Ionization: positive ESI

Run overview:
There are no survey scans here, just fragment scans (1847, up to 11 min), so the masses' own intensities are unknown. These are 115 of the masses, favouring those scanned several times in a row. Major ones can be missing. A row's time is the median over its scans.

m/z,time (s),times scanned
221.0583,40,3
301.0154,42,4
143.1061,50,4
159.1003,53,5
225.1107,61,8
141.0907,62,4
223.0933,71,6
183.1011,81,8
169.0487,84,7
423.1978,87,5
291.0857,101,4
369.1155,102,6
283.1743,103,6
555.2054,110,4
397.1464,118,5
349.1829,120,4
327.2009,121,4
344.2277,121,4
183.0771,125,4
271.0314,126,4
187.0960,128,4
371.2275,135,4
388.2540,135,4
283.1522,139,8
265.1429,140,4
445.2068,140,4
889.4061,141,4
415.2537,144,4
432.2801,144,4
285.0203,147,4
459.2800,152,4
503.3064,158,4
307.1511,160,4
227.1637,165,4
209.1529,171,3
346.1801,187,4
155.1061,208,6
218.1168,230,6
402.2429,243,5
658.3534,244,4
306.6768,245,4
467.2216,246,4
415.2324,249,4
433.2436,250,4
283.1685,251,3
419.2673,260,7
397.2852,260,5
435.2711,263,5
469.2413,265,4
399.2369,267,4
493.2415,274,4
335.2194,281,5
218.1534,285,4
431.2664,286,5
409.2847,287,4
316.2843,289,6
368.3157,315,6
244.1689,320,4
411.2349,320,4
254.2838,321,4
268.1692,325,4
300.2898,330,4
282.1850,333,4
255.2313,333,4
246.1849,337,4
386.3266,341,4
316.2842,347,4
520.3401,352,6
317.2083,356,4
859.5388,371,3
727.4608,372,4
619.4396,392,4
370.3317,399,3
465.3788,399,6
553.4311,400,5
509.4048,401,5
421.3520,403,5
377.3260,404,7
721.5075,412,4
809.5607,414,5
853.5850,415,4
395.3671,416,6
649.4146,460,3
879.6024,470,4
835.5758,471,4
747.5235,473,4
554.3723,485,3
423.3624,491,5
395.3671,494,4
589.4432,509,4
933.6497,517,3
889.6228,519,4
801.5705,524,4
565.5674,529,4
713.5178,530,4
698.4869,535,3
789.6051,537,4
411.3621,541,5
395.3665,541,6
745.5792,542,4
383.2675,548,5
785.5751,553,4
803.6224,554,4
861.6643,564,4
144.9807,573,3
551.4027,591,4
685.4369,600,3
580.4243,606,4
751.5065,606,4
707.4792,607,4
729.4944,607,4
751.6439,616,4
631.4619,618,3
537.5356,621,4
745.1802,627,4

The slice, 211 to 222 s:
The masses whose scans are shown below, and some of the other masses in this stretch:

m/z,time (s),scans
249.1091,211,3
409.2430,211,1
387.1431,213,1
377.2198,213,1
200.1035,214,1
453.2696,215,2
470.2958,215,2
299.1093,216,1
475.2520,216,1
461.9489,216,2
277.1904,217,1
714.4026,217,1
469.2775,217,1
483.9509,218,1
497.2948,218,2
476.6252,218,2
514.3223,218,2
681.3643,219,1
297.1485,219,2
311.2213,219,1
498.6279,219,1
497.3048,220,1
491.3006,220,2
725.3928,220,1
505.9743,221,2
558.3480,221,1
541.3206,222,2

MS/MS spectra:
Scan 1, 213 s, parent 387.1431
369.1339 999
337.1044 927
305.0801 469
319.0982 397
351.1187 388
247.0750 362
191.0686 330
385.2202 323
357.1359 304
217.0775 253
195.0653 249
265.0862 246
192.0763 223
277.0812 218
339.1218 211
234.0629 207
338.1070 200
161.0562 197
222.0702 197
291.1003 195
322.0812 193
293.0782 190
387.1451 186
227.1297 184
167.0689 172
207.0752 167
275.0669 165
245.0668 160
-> The ion is C21H23O7+. This scan alone may not settle the call.

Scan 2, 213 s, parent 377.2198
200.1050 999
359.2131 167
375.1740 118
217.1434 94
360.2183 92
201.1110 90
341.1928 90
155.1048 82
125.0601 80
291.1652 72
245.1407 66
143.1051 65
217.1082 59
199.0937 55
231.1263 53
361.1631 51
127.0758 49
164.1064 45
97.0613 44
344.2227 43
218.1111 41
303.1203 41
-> Tentative composition C22H30N2NaO2+. Another ion of the same compound would help confirm this.

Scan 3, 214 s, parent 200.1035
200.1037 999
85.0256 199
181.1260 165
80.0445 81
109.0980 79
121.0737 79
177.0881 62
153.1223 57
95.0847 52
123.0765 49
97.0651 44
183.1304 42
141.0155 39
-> By mass alone: 97.0651 C6H9O+, 95.0847 C7H11+.

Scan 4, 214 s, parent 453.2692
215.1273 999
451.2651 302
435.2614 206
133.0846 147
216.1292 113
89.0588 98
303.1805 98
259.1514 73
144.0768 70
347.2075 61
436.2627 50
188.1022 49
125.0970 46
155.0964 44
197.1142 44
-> C21H41O10+; most likely C21H40O10 as [M+H]+. No structure assigned. This scan alone may not settle the call.
Ranked candidates for C21H40O10 [M+H]+:
  O=C(O)CCCCCCCC(=O)OCCOCCOCCOCCOCCOCCO (in silico): 0.15
  other: 0.85
Assigned peaks:
  m/z 89.0588 C4H9O2+
  m/z 133.0846 C6H13O3+
  m/z 215.1273 C11H19O4+
  m/z 303.1805 C15H27O6+

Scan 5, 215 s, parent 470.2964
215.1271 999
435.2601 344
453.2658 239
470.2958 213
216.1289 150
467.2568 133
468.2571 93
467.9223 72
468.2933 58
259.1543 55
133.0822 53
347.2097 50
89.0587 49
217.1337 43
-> Elutes with scan 4, and together they fit one molecule, C21H40O10, as [M+H]+ there and [M+NH4]+ here. The ion is then C21H44NO10+.
Ranked candidates for C21H40O10 [M+NH4]+:
  O=C(O)CCCCCCCC(=O)OCCOCCOCCOCCOCCOCCO (in silico): 0.14
  other: 0.86
Assigned peaks:
  m/z 89.0587 C4H9O2+
  m/z 215.1271 C11H19O4+
  m/z 453.2658 C21H41O10+ loss of NH3
  m/z 470.2958 C21H44NO10+ (precursor)

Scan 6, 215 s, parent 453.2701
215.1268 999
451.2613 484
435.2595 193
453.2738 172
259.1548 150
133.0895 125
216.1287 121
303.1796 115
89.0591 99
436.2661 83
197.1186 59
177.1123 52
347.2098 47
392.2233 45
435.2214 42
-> C21H41O10+; most likely C21H40O10 as [M+H]+. No structure assigned. This scan alone may not settle the call.
Ranked candidates for C21H40O10 [M+H]+:
  O=C(O)CCCCCCCC(=O)OCCOCCOCCOCCOCCOCCO (in silico): 0.15
  other: 0.85
Assigned peaks:
  m/z 89.0591 C4H9O2+
  m/z 177.1123 C8H17O4+
  m/z 215.1268 C11H19O4+
  m/z 303.1796 C15H27O6+

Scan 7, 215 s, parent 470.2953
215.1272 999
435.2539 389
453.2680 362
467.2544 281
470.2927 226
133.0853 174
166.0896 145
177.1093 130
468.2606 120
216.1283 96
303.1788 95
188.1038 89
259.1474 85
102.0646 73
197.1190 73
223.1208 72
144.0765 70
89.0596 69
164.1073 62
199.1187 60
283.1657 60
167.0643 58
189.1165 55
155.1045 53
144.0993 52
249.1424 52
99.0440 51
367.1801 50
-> Elutes with scan 4, and the two masses fit one molecule, C21H40O10, as [M+H]+ there and [M+NH4]+ here. So this ion is probably C21H44NO10+.
Ranked candidates for C21H40O10 [M+NH4]+:
  O=C(O)CCCCCCCC(=O)OCCOCCOCCOCCOCCOCCO (in silico): 0.17
  other: 0.83
Assigned peaks:
  m/z 89.0596 C4H9O2+
  m/z 99.0440 C5H7O2+
  m/z 133.0853 C6H13O3+
  m/z 164.1073 C10H14NO+
  m/z 215.1272 C11H19O4+
  m/z 453.2680 C21H41O10+ loss of NH3
  m/z 470.2927 C21H44NO10+ (precursor)

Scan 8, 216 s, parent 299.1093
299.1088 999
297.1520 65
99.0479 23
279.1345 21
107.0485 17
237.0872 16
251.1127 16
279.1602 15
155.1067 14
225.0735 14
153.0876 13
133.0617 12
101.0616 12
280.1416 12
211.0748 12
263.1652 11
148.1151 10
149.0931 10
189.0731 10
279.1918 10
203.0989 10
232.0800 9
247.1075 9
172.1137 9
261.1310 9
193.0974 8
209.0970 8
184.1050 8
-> Tentative composition C12H20NaO7+. This scan alone may not settle the call.

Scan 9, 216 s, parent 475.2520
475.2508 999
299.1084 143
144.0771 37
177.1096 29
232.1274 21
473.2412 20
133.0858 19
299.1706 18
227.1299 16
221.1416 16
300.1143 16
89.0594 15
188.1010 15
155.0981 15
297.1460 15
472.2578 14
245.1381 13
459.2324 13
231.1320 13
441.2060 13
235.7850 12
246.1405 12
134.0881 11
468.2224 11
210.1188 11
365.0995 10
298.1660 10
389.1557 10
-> Comes out with scan 4, and together they fit one molecule, C21H40O10, as [M+H]+ there and [M+Na]+ here. The ion is then C21H40NaO10+.
Assigned peaks:
  m/z 89.0594 C4H9O2+
  m/z 133.0858 C6H13O3+
  m/z 245.1381 C12H21O5+
  m/z 299.1084 C12H20NaO7+
  m/z 475.2508 C21H40NaO10+ (precursor)

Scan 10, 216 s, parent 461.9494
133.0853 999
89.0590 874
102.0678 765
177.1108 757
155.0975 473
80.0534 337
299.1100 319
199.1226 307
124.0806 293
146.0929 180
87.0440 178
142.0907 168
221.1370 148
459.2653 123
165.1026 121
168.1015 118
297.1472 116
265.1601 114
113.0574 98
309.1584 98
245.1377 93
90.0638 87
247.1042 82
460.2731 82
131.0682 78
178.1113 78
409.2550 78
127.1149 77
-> By mass alone: 133.0853 C6H13O3+, 89.0590 C4H9O2+, 87.0440 C4H7O2+. Commonly read as 133.0853 (polyethylene glycol unit), 89.0590 (polyethylene glycol unit), though other structures fit.

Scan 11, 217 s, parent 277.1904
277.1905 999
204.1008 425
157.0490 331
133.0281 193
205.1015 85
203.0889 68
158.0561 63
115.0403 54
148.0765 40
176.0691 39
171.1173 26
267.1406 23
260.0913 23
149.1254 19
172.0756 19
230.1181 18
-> C16H25N2O2+; most likely C16H24N2O2 as [M+H]+. No structure assigned. Class: Benzene and substituted derivatives.
Ranked candidates for C16H24N2O2 [M+H]+:
  tetraethylphthalamide, CCN(CC)C(=O)c1ccccc1C(=O)N(CC)CC: 0.48
  1-N,1-N,3-N,3-N-tetraethylbenzene-1,3-dicarboxamide, CCN(CC)C(=O)c1cccc(C(=O)N(CC)CC)c1: 0.05
  other: 0.47
Assigned peaks:
  m/z 115.0403 C8H5N+•
  m/z 133.0281 C8H5O2+
  m/z 176.0691 C10H10NO2+
  m/z 204.1008 C12H14NO2+ loss of C4H11N
  m/z 277.1905 C16H25N2O2+ (precursor)

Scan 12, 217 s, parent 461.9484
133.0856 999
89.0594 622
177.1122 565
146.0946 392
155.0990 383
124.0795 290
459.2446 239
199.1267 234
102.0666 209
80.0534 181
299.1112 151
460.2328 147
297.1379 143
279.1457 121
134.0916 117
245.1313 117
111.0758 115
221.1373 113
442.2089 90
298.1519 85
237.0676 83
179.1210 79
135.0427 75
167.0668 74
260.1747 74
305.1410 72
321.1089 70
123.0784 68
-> By mass alone: 133.0856 C6H13O3+, 89.0594 C4H9O2+. Commonly read as 133.0856 (polyethylene glycol unit), 89.0594 (polyethylene glycol unit), though other structures fit.

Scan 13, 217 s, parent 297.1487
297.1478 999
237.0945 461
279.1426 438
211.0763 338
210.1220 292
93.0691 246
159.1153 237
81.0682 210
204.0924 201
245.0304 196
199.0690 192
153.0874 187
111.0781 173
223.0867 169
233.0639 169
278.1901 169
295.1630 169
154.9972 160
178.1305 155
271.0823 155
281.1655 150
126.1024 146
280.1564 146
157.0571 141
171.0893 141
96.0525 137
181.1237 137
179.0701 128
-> Tentative composition C19H21O3+. Some main peaks are unassigned, so the spectrum may be mixed.

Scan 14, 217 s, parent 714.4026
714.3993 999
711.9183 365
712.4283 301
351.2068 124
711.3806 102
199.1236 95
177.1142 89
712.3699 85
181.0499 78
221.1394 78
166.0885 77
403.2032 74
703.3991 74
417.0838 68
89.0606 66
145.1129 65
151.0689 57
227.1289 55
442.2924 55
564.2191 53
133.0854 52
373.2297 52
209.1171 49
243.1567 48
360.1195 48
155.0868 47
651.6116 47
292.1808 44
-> Tentative composition C34H61NNaO13+. Another ion of the same compound would help confirm this.

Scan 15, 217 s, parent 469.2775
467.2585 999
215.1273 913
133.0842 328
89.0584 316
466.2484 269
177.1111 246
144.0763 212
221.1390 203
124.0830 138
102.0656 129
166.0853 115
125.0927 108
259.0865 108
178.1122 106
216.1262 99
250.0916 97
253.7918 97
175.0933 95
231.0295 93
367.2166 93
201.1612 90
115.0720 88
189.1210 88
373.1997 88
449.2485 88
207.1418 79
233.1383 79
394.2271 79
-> Tentative composition C23H42NaO8+. The call may need more than this one scan.

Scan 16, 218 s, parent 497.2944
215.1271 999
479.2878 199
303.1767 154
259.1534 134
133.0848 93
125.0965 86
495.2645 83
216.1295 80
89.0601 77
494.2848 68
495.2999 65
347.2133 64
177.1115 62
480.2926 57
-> C23H45O11+; most likely C23H44O11 as [M+H]+. No structure assigned. This scan alone may not settle the call.
Ranked candidates for C23H44O11 [M+H]+:
  O=C(CCCCCCCC(=O)OCCOCCOCCOCCO)OCCOCCOCCO (in silico): 0.06
  O=C(O)CCCCCCCC(=O)OCCOCCOCCOCCOCCOCCOCCO (in silico): 0.04
  other: 0.90
Assigned peaks:
  m/z 89.0601 C4H9O2+
  m/z 125.0965 C8H13O+
  m/z 133.0848 C6H13O3+
  m/z 177.1115 C8H17O4+
  m/z 215.1271 C11H19O4+
  m/z 259.1534 C13H23O5+

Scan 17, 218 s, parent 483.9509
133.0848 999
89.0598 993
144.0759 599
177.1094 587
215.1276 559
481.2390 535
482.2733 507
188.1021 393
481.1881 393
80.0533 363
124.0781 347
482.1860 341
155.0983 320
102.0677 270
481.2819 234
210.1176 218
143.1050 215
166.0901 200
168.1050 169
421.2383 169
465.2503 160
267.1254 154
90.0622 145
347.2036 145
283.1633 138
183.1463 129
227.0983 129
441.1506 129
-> By mass alone: 144.0759 C5H10N3O2+, 89.0598 C4H9O2+. Commonly read as 89.0598 (polyethylene glycol unit), though other structures fit.

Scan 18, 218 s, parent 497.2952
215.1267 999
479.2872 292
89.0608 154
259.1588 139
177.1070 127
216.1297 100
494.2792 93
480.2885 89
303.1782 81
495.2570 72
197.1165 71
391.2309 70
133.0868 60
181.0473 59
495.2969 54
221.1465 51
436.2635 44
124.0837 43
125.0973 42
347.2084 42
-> C23H45O11+; most likely C23H44O11 as [M+H]+. No structure assigned. This scan alone may not settle the call.
Ranked candidates for C23H44O11 [M+H]+:
  O=C(CCCCCCCC(=O)OCCOCCOCCOCCO)OCCOCCOCCO (in silico): 0.06
  O=C(O)CCCCCCCC(=O)OCCOCCOCCOCCOCCOCCOCCO (in silico): 0.04
  other: 0.90
Assigned peaks:
  m/z 197.1165 C11H17O3+
  m/z 215.1267 C11H19O4+
  m/z 303.1782 C15H27O6+
  m/z 391.2309 C19H35O8+

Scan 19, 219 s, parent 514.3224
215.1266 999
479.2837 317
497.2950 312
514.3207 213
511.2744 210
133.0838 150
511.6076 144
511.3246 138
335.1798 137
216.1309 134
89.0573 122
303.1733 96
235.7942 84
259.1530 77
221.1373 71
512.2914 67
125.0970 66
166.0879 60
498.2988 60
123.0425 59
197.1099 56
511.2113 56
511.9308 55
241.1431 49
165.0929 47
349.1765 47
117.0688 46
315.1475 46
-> Appears at about the same time as scan 16, and the two masses fit one molecule, C23H44O11, as [M+H]+ there and [M+NH4]+ here. Without that clue: Losses from the precursor: NH3 to 497.2950, H2O + NH3 to 479.2837.

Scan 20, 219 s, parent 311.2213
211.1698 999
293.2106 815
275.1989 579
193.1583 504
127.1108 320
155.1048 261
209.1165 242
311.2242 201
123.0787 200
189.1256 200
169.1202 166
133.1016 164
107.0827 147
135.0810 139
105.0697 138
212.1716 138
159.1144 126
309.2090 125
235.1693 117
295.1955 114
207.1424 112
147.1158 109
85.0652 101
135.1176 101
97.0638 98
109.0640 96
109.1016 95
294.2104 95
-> The ion is C18H31O4+. This scan alone may not settle the call.
Assigned peaks:
  m/z 85.0652 C5H9O+
  m/z 97.0638 C6H9O+
  m/z 105.0697 C8H9+
  m/z 109.0640 C7H9O+
  m/z 109.1016 C8H13+
  m/z 127.1108 C8H15O+
  m/z 133.1016 C10H13+
  m/z 147.1158 C11H15+
  m/z 193.1583 C13H21O+
  m/z 209.1165 C12H17O3+
  m/z 235.1693 C15H23O2+ loss of C3H8O2
  m/z 275.1989 C18H27O2+ loss of 2 H2O
  m/z 293.2106 C18H29O3+ loss of H2O

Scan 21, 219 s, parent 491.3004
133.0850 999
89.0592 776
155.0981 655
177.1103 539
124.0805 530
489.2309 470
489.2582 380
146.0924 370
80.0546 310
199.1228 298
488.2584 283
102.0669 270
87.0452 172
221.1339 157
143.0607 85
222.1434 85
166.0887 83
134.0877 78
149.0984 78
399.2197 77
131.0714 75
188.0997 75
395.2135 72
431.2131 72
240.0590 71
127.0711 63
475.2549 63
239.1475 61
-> Tentative composition C28H43O7+. This scan alone may not settle the call.

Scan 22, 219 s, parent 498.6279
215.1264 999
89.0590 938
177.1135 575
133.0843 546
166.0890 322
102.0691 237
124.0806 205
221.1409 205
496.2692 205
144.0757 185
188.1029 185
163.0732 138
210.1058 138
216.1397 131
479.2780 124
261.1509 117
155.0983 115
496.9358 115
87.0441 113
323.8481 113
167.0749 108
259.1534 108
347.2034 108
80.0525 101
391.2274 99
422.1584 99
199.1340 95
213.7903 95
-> By mass alone: 144.0757 C5H10N3O2+, 89.0590 C4H9O2+, 87.0441 C4H7O2+. Commonly read as 89.0590 (polyethylene glycol unit), though other structures fit.

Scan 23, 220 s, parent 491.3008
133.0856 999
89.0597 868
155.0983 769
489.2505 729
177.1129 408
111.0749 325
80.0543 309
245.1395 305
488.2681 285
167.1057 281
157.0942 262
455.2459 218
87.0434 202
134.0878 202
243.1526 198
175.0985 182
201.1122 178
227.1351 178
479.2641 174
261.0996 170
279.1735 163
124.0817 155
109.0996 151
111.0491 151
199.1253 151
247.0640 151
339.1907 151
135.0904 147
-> Tentative composition C28H43O7+. This scan alone may not settle the call. Some main peaks are unassigned, so the spectrum may be mixed.

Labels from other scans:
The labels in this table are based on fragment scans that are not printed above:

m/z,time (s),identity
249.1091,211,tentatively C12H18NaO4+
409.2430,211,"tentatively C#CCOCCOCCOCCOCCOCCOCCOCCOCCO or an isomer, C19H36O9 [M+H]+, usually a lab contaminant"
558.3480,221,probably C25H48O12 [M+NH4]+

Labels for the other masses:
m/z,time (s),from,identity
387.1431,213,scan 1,probably C21H23O7+
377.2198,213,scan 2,tentatively C22H30N2NaO2+
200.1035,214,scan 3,unlabelled
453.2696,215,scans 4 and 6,"probably C21H40O10 [M+H]+, in a PEG-type series, so probably a contaminant"
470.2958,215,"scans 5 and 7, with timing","probably [M+NH4]+ of the molecule that gives 453.2696 (C21H40O10), in a PEG-type series, so probably a contaminant"
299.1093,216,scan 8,tentatively C12H20NaO7+
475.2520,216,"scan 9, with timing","probably [M+Na]+ of the molecule that gives 453.2696 (C21H40O10), in a PEG-type series, so probably a contaminant"
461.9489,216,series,"probably a PEG-type polymer or detergent, one of a series with steps of C2H4O"
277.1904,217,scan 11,probably C16H24N2O2 [M+H]+
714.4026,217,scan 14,tentatively C34H61NNaO13+
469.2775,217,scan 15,tentatively C23H42NaO8+
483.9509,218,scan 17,unlabelled
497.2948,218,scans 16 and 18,"probably C23H44O11 [M+H]+, in a PEG-type series, so probably a contaminant"
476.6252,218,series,"probably a PEG-type polymer or detergent, one of a series with steps of C2H4O"
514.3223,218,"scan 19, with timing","probably [M+NH4]+ of the molecule that gives 497.2948 (C23H44O11), in a PEG-type series, so probably a contaminant"
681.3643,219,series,"probably a PEG-type polymer or detergent, one of a series with steps of C2H4O"
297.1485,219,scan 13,tentatively C19H21O3+ (the spectrum may be mixed)
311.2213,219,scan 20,probably C18H31O4+
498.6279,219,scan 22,unlabelled
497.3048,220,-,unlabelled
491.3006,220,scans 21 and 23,"tentatively C28H43O7+, in a PEG-type series, so probably a contaminant"
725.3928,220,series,"probably a PEG-type polymer or detergent, one of a series with steps of C2H4O"
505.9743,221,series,"probably a PEG-type polymer or detergent, one of a series with steps of C2H4O"
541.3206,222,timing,probably [M+H]+ of the molecule that gives 558.3480 (C25H48O12)

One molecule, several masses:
- At 215 s, 3 masses probably come from one molecule, C21H40O10, in a PEG-type series, so probably a contaminant: 453.2696 [M+H]+, 475.2520 [M+Na]+ and 470.2958 [M+NH4]+.
- At 218 s, 2 masses probably come from one molecule, C23H44O11, in a PEG-type series, so probably a contaminant: 497.2948 [M+H]+ and 514.3223 [M+NH4]+.
- At 221 s, 2 masses probably come from one molecule, C25H48O12: 558.3480 [M+NH4]+ and 541.3206 [M+H]+.